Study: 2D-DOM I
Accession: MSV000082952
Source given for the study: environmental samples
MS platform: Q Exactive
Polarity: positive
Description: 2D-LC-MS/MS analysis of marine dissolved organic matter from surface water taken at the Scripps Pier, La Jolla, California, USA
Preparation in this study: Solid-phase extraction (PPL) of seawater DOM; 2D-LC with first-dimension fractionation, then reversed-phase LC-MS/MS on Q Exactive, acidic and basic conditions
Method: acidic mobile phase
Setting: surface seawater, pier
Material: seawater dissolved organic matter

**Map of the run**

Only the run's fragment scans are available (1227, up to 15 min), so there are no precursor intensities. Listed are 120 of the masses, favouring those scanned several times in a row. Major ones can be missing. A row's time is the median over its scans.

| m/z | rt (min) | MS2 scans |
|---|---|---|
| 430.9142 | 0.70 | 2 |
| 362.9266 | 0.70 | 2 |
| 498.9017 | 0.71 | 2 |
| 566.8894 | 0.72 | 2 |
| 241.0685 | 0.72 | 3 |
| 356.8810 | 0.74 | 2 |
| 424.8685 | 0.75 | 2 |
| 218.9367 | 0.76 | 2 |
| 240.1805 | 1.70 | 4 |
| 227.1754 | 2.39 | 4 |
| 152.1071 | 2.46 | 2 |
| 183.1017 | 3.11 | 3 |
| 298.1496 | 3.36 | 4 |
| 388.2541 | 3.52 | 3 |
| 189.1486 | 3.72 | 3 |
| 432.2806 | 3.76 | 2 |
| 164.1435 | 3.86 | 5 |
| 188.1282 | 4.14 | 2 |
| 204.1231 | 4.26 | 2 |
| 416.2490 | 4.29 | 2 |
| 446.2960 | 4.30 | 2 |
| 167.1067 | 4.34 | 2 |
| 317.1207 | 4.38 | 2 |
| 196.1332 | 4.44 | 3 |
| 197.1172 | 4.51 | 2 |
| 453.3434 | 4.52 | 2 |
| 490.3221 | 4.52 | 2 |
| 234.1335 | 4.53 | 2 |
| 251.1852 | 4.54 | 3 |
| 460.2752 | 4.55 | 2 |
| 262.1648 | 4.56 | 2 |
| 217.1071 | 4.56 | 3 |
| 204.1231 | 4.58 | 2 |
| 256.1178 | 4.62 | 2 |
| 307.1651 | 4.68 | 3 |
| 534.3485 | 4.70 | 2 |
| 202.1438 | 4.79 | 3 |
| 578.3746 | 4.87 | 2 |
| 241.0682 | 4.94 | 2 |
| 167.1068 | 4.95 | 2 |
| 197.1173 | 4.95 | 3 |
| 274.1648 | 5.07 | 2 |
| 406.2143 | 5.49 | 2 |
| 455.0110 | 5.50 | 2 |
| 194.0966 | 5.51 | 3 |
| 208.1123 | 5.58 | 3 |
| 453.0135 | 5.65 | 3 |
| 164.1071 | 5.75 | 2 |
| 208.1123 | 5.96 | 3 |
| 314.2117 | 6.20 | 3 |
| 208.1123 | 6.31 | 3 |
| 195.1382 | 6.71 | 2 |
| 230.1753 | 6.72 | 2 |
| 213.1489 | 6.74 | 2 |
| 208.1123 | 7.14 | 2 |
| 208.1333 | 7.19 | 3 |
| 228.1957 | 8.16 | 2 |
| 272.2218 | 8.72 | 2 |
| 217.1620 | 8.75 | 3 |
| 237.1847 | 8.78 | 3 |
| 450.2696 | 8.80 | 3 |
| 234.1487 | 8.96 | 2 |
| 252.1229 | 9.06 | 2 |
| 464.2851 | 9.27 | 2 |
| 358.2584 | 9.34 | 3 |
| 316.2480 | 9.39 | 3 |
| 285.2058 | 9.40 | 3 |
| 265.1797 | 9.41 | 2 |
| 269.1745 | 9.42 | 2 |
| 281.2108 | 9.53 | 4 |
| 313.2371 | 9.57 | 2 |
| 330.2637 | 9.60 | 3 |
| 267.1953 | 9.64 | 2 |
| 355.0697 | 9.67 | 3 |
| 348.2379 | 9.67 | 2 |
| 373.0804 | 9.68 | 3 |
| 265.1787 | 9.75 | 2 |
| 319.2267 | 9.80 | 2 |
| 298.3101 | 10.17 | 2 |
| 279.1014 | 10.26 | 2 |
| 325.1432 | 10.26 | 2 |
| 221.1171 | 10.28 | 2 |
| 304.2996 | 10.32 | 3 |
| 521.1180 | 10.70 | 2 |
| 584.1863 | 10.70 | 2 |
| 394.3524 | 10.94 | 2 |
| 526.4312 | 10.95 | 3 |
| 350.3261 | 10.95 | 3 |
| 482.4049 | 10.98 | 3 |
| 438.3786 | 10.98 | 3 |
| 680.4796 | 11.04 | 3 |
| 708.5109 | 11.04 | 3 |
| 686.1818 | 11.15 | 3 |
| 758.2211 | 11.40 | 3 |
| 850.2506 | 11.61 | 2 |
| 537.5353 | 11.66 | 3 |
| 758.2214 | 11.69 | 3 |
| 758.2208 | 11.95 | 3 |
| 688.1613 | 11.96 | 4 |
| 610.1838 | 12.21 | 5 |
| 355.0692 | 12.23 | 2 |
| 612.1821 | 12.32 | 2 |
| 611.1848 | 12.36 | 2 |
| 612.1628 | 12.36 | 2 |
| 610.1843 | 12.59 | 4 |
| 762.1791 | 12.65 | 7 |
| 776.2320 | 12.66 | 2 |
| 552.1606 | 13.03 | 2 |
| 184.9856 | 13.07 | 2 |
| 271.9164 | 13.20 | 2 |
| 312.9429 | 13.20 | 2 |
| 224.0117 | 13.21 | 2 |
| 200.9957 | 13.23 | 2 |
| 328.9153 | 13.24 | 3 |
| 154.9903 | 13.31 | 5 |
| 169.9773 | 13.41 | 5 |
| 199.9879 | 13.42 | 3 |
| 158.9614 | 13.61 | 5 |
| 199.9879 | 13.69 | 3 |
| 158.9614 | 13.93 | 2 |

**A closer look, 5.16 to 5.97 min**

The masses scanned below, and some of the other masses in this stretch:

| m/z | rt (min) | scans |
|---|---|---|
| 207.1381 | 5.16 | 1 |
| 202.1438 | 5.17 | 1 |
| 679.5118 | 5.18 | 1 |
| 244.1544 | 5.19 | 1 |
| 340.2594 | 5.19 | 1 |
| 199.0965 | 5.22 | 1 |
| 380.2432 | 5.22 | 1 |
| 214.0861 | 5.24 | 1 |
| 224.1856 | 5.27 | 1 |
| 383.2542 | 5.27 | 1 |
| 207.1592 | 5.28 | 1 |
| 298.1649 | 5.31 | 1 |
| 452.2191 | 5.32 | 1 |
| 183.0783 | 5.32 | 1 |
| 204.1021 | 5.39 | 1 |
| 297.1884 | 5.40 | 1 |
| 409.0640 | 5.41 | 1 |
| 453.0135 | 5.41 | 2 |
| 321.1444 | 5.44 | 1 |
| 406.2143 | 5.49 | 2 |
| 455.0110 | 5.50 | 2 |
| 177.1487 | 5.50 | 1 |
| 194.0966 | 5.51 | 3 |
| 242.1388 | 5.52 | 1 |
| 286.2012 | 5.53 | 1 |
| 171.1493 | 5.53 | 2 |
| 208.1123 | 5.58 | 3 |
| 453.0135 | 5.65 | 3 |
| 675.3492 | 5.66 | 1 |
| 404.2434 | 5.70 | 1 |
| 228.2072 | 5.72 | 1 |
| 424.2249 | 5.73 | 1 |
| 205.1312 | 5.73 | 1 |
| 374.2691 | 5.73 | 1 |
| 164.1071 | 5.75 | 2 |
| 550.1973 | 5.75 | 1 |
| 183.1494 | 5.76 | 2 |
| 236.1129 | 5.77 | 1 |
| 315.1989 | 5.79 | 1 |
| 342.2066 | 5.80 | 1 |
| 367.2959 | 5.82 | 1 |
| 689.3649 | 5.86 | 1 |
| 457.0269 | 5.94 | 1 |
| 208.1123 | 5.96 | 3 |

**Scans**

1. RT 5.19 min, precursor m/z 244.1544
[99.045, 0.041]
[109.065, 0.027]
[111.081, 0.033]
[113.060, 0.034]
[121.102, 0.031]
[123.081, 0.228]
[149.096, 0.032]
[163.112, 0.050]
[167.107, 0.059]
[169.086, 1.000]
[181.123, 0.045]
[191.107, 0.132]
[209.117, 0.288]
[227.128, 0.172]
Composition C12H22NO4+; not identified further.
Fragment ions:
- 99.045: C5H7O2+
- 123.081: C8H11O+
- 163.112: C11H15O+
- 167.107: C10H15O2+ (loss of C2H7NO2)
- 169.086: C9H13O3+ (loss of C3H9NO)
- 181.123: C11H17O2+ (loss of CH5NO2)
- 191.107: C12H15O2+ (loss of 2 H2O + NH3)
- 209.117: C12H17O3+ (loss of H2O + NH3)
- 227.128: C12H19O4+ (loss of NH3)

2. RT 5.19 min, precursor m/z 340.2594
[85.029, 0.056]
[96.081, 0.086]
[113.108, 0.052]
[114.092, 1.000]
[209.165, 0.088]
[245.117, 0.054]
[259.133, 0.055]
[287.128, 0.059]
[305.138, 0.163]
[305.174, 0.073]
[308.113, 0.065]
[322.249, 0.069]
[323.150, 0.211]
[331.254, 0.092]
Likely formula C18H33N3O3 ([M+H]+, ion C18H34N3O3+).
Candidates for C18H33N3O3 [M+H]+, with the chance of each:
- O=C1CCCCCNC(=O)CCCCCNC(=O)CCCCCN1 24%
- not listed 76%
Fragment ions:
- 85.029: C4H5O2+
- 96.081: C6H10N+
- 113.108: C6H13N2+
- 114.092: C6H12NO+
- 209.165: C12H21N2O+

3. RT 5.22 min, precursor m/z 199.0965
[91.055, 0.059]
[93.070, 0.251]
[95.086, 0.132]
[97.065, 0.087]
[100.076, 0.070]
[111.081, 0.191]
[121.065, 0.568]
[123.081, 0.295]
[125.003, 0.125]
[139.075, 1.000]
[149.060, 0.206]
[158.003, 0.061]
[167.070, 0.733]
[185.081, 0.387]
Likely formula C10H14O4 ([M+H]+, ion C10H15O4+).
Fragment ions:
- 91.055: C7H7+
- 93.070: C7H9+
- 95.086: C7H11+
- 97.065: C6H9O+
- 111.081: C7H11O+ (loss of C3H4O3)
- 121.065: C8H9O+ (loss of C2H6O3)
- 123.081: C8H11O+ (loss of C2H4O3)
- 139.075: C8H11O2+ (loss of C2H4O2)
- 149.060: C9H9O2+
- 167.070: C9H11O3+ (loss of CH4O)
- 185.081: C9H13O4+ (loss of CH2)

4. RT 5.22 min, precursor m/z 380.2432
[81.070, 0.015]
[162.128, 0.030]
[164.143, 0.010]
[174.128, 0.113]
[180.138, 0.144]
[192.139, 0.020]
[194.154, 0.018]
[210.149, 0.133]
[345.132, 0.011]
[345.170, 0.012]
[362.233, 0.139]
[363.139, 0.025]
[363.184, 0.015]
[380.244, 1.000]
Composition C21H34NO5+; not identified further.
Fragment ions:
- 81.070: C6H9+
- 162.128: C11H16N+
- 164.143: C11H18N+
- 174.128: C12H16N+
- 180.138: C11H18NO+
- 192.139: C12H18NO+
- 194.154: C12H20NO+
- 210.149: C12H20NO2+
- 362.233: C21H32NO4+ (loss of H2O)
- 380.244: C21H34NO5+ precursor

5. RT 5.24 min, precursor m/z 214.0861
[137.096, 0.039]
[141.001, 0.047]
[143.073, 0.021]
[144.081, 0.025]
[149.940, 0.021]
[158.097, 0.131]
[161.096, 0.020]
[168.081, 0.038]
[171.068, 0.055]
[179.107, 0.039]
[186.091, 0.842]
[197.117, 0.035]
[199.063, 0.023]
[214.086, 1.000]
Composition C13H12NO2+; not identified further.
Fragment ions:
- 158.097: C11H12N+ (loss of C2O2)
- 168.081: C12H10N+ (loss of CH2O2)
- 186.091: C12H12NO+ (loss of CO)
- 214.086: C13H12NO2+ precursor

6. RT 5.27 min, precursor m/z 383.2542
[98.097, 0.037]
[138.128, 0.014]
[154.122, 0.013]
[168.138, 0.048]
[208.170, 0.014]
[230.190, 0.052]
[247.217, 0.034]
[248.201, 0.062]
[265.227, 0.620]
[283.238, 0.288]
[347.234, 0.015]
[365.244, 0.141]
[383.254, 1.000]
Likely formula C20H34N2O5 ([M+H]+, ion C20H35N2O5+).
Fragment ions:
- 98.097: C6H12N+
- 168.138: C10H18NO+
- 230.190: C16H24N+
- 247.217: C16H27N2+
- 248.201: C16H26NO+
- 265.227: C16H29N2O+
- 283.238: C16H31N2O2+
- 365.244: C20H33N2O4+ (loss of H2O)
- 383.254: C20H35N2O5+ precursor

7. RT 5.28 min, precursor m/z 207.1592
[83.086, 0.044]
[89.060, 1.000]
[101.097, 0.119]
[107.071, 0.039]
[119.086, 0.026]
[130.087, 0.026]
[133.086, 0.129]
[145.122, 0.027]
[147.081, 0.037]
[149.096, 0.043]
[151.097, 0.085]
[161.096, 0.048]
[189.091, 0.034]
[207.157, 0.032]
Triethylene glycol monobutyl ether, CCCCOCCOCCOCCO; C10H22O4, [M+H]+. No standard was run.
Candidates for C10H22O4 [M+H]+, with the chance of each:
- Triethylene glycol monobutyl ether, CCCCOCCOCCOCCO 95%
- not listed 5%
Fragment ions:
- 83.086: C6H11+
- 89.060: C4H9O2+ from *CCOCCO
- 101.097: C6H13O+ from *CCOCCCC
- 133.086: C6H13O3+ from *CCOCCOCCO
- 151.097: C6H15O4+ from *OCCOCCOCCO
- 207.157: C10H23O4+ precursor

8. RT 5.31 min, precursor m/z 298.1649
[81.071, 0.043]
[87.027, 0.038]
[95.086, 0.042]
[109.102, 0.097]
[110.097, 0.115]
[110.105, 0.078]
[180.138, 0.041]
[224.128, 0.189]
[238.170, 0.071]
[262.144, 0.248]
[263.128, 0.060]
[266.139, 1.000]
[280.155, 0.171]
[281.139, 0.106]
Composition C15H24NO5+; not identified further.
Fragment ions:
- 81.071: C6H9+
- 95.086: C7H11+
- 109.102: C8H13+
- 110.097: C7H12N+
- 180.138: C11H18NO+
- 224.128: C12H18NO3+ (loss of C3H6O2)
- 262.144: C15H20NO3+ (loss of 2 H2O)
- 263.128: C15H19O4+ (loss of H2O + NH3)
- 266.139: C14H20NO4+ (loss of CH4O)
- 280.155: C15H22NO4+ (loss of H2O)
- 281.139: C15H21O5+ (loss of NH3)

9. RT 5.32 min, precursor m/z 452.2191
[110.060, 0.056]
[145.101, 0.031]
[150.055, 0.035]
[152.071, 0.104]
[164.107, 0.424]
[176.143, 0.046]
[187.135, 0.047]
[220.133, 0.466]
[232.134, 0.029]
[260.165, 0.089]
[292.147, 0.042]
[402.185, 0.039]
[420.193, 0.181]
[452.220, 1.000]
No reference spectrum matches. Candidate ion formulas, none certain: C23H35NO6P+ 0.78. Top candidate: [M+H]+ of C23H34NO6P. If C23H35NO6P+: peaks explained: 420.193 C22H31NO5P+, 260.165 C16H22NO2+, 232.134 C14H18NO2+, 220.133 C13H18NO2+, 176.143 C12H18N+, 164.107 C10H14NO+, 152.071 C8H10NO2+, 150.055 C8H8NO2+, 145.101 C11H13+, 110.060 C6H8NO+. Losses from the precursor: CH4O to 420.193.

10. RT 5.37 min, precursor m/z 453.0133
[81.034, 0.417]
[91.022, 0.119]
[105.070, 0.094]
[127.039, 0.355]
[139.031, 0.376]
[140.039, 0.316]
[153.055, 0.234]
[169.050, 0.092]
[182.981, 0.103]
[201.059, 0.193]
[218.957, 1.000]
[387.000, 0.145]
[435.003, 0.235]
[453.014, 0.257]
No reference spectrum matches. No formula scored well. Losses from the precursor: H2O to 435.003. By mass alone: 169.050 C8H9O4+, 153.055 C8H9O3+, 127.039 C6H7O3+, 105.070 C8H9+, 81.034 C5H5O+.

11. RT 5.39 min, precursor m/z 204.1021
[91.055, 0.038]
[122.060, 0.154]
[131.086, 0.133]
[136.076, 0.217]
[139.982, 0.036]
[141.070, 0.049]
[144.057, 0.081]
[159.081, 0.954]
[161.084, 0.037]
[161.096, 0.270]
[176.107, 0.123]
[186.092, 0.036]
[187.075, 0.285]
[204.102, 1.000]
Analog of Drinidene (N=CC1Cc2ccccc2C1=O); mass difference +44.0262, +C2H4O. That gives C12H13NO2 ([M+H]+). The link is tentative.
Fragment ions:
- 91.055: C7H7+
- 159.081: C11H11O+ (loss of CH3NO)
- 161.096: C11H13O+ (loss of HNCO)
- 176.107: C11H14NO+ (loss of CO)
- 186.092: C12H12NO+ (loss of H2O)
- 187.075: C12H11O2+ (loss of NH3)
- 204.102: C12H14NO2+ precursor

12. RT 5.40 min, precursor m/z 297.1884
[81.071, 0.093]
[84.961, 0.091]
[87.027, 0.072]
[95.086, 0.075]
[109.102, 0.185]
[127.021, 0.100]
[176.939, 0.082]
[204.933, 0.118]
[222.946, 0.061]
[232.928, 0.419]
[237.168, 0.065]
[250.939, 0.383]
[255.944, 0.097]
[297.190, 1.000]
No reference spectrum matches. No formula scored well. Losses from the precursor: C2H4O2 to 237.168. By mass alone: 109.102 C8H13+, 81.071 C6H9+.

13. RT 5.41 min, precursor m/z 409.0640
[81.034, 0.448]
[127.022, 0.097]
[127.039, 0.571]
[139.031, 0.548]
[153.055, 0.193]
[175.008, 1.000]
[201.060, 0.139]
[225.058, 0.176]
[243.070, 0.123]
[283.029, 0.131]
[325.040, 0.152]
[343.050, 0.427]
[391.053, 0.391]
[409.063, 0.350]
C14H11F2N8O3S+ fits the precursor's mass; [M+H]+ of C14H10F2N8O3S. Structure not assigned.
Fragment ions:
- 343.050: C13H5F2N8O2+
- 391.053: C14H9F2N8O2S+ (loss of H2O)
- 409.063: C14H11F2N8O3S+ precursor

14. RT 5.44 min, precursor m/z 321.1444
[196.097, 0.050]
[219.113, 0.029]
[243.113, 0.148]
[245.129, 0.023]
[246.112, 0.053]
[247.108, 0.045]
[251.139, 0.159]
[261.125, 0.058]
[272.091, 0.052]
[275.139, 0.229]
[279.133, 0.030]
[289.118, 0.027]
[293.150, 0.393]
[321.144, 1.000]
Composition C16H21N2O5+; not identified further.
Fragment ions:
- 196.097: C10H14NO3+
- 219.113: C12H15N2O2+
- 243.113: C14H15N2O2+ (loss of C2H6O3)
- 245.129: C14H17N2O2+ (loss of C2H4O3)
- 246.112: C14H16NO3+ (loss of C2H5NO2)
- 247.108: C13H15N2O3+ (loss of C3H6O2)
- 251.139: C13H19N2O3+ (loss of C3H2O2)
- 261.125: C14H17N2O3+ (loss of C2H4O2)
- 272.091: C15H14NO4+
- 275.139: C15H19N2O3+ (loss of CH2O2)
- 289.118: C15H17N2O4+ (loss of CH4O)
- 293.150: C15H21N2O4+ (loss of CO)
- 321.144: C16H21N2O5+ precursor

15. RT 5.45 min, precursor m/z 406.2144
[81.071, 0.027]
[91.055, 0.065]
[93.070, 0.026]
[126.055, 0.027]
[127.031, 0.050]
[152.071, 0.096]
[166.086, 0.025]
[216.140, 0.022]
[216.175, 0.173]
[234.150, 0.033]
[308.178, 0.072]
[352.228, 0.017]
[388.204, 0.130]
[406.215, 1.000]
[M+H]+ of C23H32ClNO3; a weak lead is halichlorine, CC1C=CC(O)C=C(Cl)CCOC(=O)C2=CCC3CCCC4(CCCC14)N3C2 or something close to it.
Candidates for C23H32ClNO3 [M+H]+, with the chance of each:
- halichlorine, CC1C=CC(O)C=C(Cl)CCOC(=O)C2=CCC3CCCC4(CCCC14)N3C2 27%
- not listed 73%
Fragment ions:
- 81.071: C6H9+
- 91.055: C7H7+
- 93.070: C7H9+
- 126.055: C6H8NO2+
- 127.031: C7H8Cl+
- 152.071: C8H10NO2+
- 166.086: C9H12NO2+
- 216.140: C14H18NO+
- 216.175: C15H22N+
- 234.150: C14H20NO2+
- 308.178: C18H27ClNO+ (loss of C5H6O2)
- 352.228: C23H30NO2+
- 388.204: C23H31ClNO2+ (loss of H2O)
- 406.215: C23H33ClNO3+ precursor

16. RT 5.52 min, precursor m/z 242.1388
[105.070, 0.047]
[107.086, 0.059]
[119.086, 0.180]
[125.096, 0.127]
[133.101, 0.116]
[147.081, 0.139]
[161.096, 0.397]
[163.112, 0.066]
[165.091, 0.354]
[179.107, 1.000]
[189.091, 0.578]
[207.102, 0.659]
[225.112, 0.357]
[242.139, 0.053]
Composition C12H20NO4+; not identified further.
Fragment ions:
- 105.070: C8H9+
- 107.086: C8H11+
- 119.086: C9H11+
- 125.096: C8H13O+
- 133.101: C10H13+
- 147.081: C10H11O+
- 161.096: C11H13O+
- 163.112: C11H15O+ (loss of CH5NO3)
- 165.091: C10H13O2+ (loss of C2H7NO2)
- 179.107: C11H15O2+ (loss of CH5NO2)
- 189.091: C12H13O2+ (loss of 2 H2O + NH3)
- 207.102: C12H15O3+ (loss of H2O + NH3)
- 225.112: C12H17O4+ (loss of NH3)
- 242.139: C12H20NO4+ precursor

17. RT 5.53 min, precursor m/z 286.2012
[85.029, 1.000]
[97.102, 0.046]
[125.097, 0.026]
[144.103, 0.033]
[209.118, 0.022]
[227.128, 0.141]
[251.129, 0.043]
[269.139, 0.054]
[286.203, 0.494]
Composition C15H28NO4+; not identified further.
Fragment ions:
- 85.029: C4H5O2+
- 97.102: C7H13+
- 227.128: C12H19O4+ (loss of C3H9N)
- 286.203: C15H28NO4+ precursor

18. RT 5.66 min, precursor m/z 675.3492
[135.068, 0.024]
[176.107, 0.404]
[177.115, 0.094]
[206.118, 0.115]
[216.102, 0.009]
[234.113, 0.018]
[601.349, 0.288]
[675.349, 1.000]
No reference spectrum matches. Candidate ion formulas, none certain: C35H51N2O11+ 0.14.

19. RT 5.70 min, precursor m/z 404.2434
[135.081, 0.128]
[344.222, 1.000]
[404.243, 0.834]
Likely formula C23H33NO5 ([M+H]+, ion C23H34NO5+).
Fragment ions:
- 135.081: C9H11O+
- 344.222: C21H30NO3+ (loss of C2H4O2)
- 404.243: C23H34NO5+ precursor

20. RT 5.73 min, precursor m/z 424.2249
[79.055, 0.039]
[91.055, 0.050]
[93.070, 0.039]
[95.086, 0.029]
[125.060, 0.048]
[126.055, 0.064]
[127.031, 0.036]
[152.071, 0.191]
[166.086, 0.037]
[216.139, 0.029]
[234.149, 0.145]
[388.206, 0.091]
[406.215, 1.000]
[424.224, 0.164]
Likely formula C23H34ClNO4 ([M+H]+, ion C23H35ClNO4+).
Fragment ions:
- 91.055: C7H7+
- 125.060: C7H9O2+
- 126.055: C6H8NO2+
- 152.071: C8H10NO2+
- 234.149: C14H20NO2+
- 388.206: C23H31ClNO2+ (loss of 2 H2O)
- 406.215: C23H33ClNO3+ (loss of H2O)
- 424.224: C23H35ClNO4+ precursor

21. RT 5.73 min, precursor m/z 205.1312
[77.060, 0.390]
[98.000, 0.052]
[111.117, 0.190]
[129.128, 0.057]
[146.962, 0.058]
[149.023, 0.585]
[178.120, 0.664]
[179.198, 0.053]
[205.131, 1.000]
Composition C10H18N2NaO+; not identified further. This scan alone may not settle the call.

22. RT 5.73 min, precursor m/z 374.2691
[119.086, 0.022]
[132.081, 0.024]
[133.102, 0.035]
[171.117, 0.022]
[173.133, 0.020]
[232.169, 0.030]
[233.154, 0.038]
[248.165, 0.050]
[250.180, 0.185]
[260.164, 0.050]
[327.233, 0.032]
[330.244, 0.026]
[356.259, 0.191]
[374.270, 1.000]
Composition C23H36NO3+; not identified further.
Fragment ions:
- 119.086: C9H11+
- 132.081: C9H10N+
- 133.102: C10H13+
- 171.117: C13H15+
- 173.133: C13H17+
- 232.169: C15H22NO+
- 233.154: C15H21O2+
- 248.165: C15H22NO2+
- 250.180: C15H24NO2+
- 327.233: C22H31O2+ (loss of CH5NO)
- 330.244: C21H32NO2+ (loss of C2H4O)
- 356.259: C23H34NO2+ (loss of H2O)
- 374.270: C23H36NO3+ precursor

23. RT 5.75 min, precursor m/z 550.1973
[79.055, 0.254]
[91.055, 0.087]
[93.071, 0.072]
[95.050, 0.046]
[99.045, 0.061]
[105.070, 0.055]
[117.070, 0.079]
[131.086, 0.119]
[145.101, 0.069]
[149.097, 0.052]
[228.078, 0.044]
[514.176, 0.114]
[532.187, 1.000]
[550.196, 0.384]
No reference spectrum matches. Candidate ion formulas, none certain: C23H38NO10P2+ 0.30. By mass alone: 149.097 C10H13O+, 145.101 C11H13+, 131.086 C10H11+, 117.070 C9H9+, 105.070 C8H9+, 99.045 C5H7O2+, 91.055 C7H7+.

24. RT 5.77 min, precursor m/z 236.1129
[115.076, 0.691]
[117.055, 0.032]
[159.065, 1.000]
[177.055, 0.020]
[M+NH4]+ of C9H14O6; a weak lead is triacetin, CC(=O)OCC(COC(C)=O)OC(C)=O or something close to it.
Candidates for C9H14O6 [M+NH4]+, with the chance of each:
- triacetin, CC(=O)OCC(COC(C)=O)OC(C)=O 43%
- not listed 57%
Fragment ions:
- 115.076: C6H11O2+
- 159.065: C7H11O4+ (loss of C2H7NO2)

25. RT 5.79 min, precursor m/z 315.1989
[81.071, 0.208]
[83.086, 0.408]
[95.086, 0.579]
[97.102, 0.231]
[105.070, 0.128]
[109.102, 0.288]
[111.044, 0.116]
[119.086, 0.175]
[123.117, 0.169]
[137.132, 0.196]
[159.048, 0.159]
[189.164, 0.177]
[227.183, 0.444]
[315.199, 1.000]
Level 4: C17H31O3S+.
Fragment ions:
- 81.071: C6H9+
- 83.086: C6H11+
- 95.086: C7H11+
- 97.102: C7H13+
- 105.070: C8H9+
- 109.102: C8H13+
- 111.044: C6H7O2+
- 119.086: C9H11+
- 123.117: C9H15+
- 137.132: C10H17+
- 159.048: C7H11O2S+
- 189.164: C14H21+
- 227.183: C14H27S+ (loss of C3H4O3)
- 315.199: C17H31O3S+ precursor

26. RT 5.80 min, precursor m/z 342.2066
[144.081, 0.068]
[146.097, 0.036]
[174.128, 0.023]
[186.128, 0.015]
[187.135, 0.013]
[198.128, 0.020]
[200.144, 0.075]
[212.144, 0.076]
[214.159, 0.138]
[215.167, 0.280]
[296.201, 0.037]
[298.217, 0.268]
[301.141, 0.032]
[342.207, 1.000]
Composition C21H28NO3+; not identified further.
Fragment ions:
- 144.081: C10H10N+
- 146.097: C10H12N+
- 174.128: C12H16N+
- 186.128: C13H16N+
- 198.128: C14H16N+
- 200.144: C14H18N+
- 212.144: C15H18N+
- 214.159: C15H20N+
- 215.167: C15H21N+•
- 296.201: C20H26NO+ (loss of CH2O2)
- 298.217: C20H28NO+ (loss of CO2)
- 342.207: C21H28NO3+ precursor

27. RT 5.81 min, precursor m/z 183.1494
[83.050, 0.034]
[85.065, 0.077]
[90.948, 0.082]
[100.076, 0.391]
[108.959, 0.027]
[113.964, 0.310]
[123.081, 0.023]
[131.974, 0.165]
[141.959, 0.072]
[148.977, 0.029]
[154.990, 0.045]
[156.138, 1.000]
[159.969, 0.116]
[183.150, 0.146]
Likely formula C10H18N2O ([M+H]+, ion C10H19N2O+).
Fragment ions:
- 85.065: C5H9O+ (loss of C5H10N2)
- 100.076: C5H10NO+ (loss of C5H9N)
- 156.138: C9H18NO+ (loss of HCN)
- 183.150: C10H19N2O+ precursor

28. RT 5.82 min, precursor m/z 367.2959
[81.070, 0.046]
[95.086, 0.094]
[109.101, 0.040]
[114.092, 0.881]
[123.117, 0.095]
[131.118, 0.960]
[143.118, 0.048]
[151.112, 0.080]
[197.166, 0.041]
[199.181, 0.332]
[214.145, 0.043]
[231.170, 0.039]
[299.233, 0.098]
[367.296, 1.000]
Best ion formula, uncertain: C21H39N2O3+.
Fragment ions:
- 81.070: C6H9+
- 95.086: C7H11+
- 109.101: C8H13+
- 114.092: C6H12NO+
- 123.117: C9H15+
- 131.118: C6H15N2O+
- 143.118: C7H15N2O+
- 151.112: C10H15O+
- 197.166: C11H21N2O+
- 199.181: C11H23N2O+
- 214.145: C11H20NO3+
- 231.170: C11H23N2O3+
- 299.233: C16H31N2O3+ (loss of C5H8)
- 367.296: C21H39N2O3+ precursor

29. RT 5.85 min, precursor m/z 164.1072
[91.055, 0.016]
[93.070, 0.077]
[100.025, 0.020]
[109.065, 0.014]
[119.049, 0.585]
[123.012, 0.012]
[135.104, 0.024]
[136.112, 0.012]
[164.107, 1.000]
Composition C10H14NO+; not identified further.
Fragment ions:
- 93.070: C7H9+ (loss of C3H5NO)
- 119.049: C8H7O+ (loss of C2H7N)
- 164.107: C10H14NO+ precursor

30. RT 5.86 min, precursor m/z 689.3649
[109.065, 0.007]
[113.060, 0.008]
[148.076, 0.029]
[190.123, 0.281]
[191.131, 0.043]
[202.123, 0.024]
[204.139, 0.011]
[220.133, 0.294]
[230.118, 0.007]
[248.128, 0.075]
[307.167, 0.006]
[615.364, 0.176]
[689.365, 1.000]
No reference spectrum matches. Candidate ion formulas, none certain: C36H53N2O11+ 0.14.

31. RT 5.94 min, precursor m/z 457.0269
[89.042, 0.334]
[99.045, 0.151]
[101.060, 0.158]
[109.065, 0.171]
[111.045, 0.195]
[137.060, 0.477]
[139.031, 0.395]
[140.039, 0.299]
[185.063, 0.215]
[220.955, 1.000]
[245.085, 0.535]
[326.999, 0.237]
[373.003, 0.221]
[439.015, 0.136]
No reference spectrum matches. No formula scored well. By mass alone: 111.045 C6H7O2+, 109.065 C7H9O+, 101.060 C5H9O2+, 99.045 C5H7O2+.

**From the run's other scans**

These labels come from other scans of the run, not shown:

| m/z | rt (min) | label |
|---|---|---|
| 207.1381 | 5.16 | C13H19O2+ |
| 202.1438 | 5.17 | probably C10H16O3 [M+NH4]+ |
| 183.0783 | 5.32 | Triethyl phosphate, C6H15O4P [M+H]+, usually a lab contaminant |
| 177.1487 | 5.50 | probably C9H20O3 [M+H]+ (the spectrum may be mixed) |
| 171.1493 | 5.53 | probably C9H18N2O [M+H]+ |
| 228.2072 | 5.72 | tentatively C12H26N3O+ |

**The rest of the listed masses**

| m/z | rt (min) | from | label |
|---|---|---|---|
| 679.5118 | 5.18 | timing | probably [2M+H]+ of the molecule that gives 340.2594 (C18H33N3O3) |
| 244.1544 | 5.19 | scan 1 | C12H22NO4+ |
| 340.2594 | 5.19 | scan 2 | probably C18H33N3O3 [M+H]+ |
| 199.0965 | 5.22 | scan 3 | probably C10H14O4 [M+H]+ |
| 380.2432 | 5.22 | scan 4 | C21H34NO5+ |
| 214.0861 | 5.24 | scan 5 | C13H12NO2+ |
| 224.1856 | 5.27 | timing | probably [M+NH4]+ of the molecule that gives 207.1592 (Triethylene glycol monobutyl ether), usually a lab contaminant |
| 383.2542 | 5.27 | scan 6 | probably C20H34N2O5 [M+H]+ |
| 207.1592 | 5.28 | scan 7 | Triethylene glycol monobutyl ether, C10H22O4 [M+H]+, usually a lab contaminant |
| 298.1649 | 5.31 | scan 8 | C15H24NO5+ |
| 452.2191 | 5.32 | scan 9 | unknown |
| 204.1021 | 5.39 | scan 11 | probably C12H13NO2 [M+H]+ |
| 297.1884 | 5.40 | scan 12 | unknown |
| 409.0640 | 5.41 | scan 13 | probably C14H10F2N8O3S [M+H]+ |
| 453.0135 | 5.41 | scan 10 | unknown |
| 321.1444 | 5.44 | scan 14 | C16H21N2O5+ |
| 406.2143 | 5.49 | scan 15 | tentatively halichlorine or an isomer, C23H32ClNO3 [M+H]+ |
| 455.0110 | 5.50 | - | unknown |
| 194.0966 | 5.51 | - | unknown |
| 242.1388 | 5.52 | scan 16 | C12H20NO4+ |
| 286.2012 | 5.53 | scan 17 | C15H28NO4+ |
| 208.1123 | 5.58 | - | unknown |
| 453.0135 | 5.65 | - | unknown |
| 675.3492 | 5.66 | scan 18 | unknown |
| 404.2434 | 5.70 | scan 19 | probably C23H33NO5 [M+H]+ |
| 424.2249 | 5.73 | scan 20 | probably C23H34ClNO4 [M+H]+ |
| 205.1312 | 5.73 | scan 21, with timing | probably [M+Na]+ of the molecule that gives 183.1494 (C10H18N2O) |
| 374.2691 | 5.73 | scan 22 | C23H36NO3+ |
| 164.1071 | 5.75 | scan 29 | C10H14NO+ |
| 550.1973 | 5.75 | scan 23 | unknown |
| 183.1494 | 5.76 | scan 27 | probably C10H18N2O [M+H]+ |
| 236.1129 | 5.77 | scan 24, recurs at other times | tentatively triacetin or an isomer, C9H14O6 [M+NH4]+ (perhaps background, or a peak's tail) |
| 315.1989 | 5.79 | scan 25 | C17H31O3S+ |
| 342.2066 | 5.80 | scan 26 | C21H28NO3+ |
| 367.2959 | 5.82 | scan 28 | tentatively C21H39N2O3+ |
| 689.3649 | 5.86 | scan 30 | unknown |
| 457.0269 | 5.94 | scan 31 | unknown |
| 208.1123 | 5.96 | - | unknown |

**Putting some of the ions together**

- At 5.19 min, 2 masses probably come from one molecule, C18H33N3O3: 340.2594 [M+H]+ and 679.5118 [2M+H]+.
- At 5.28 min, 2 masses probably come from one molecule, Triethylene glycol monobutyl ether (C10H22O4), usually a lab contaminant: 207.1592 [M+H]+ and 224.1856 [M+NH4]+.
- At 5.76 min, 2 masses probably come from one molecule, C10H18N2O: 183.1494 [M+H]+ and 205.1312 [M+Na]+.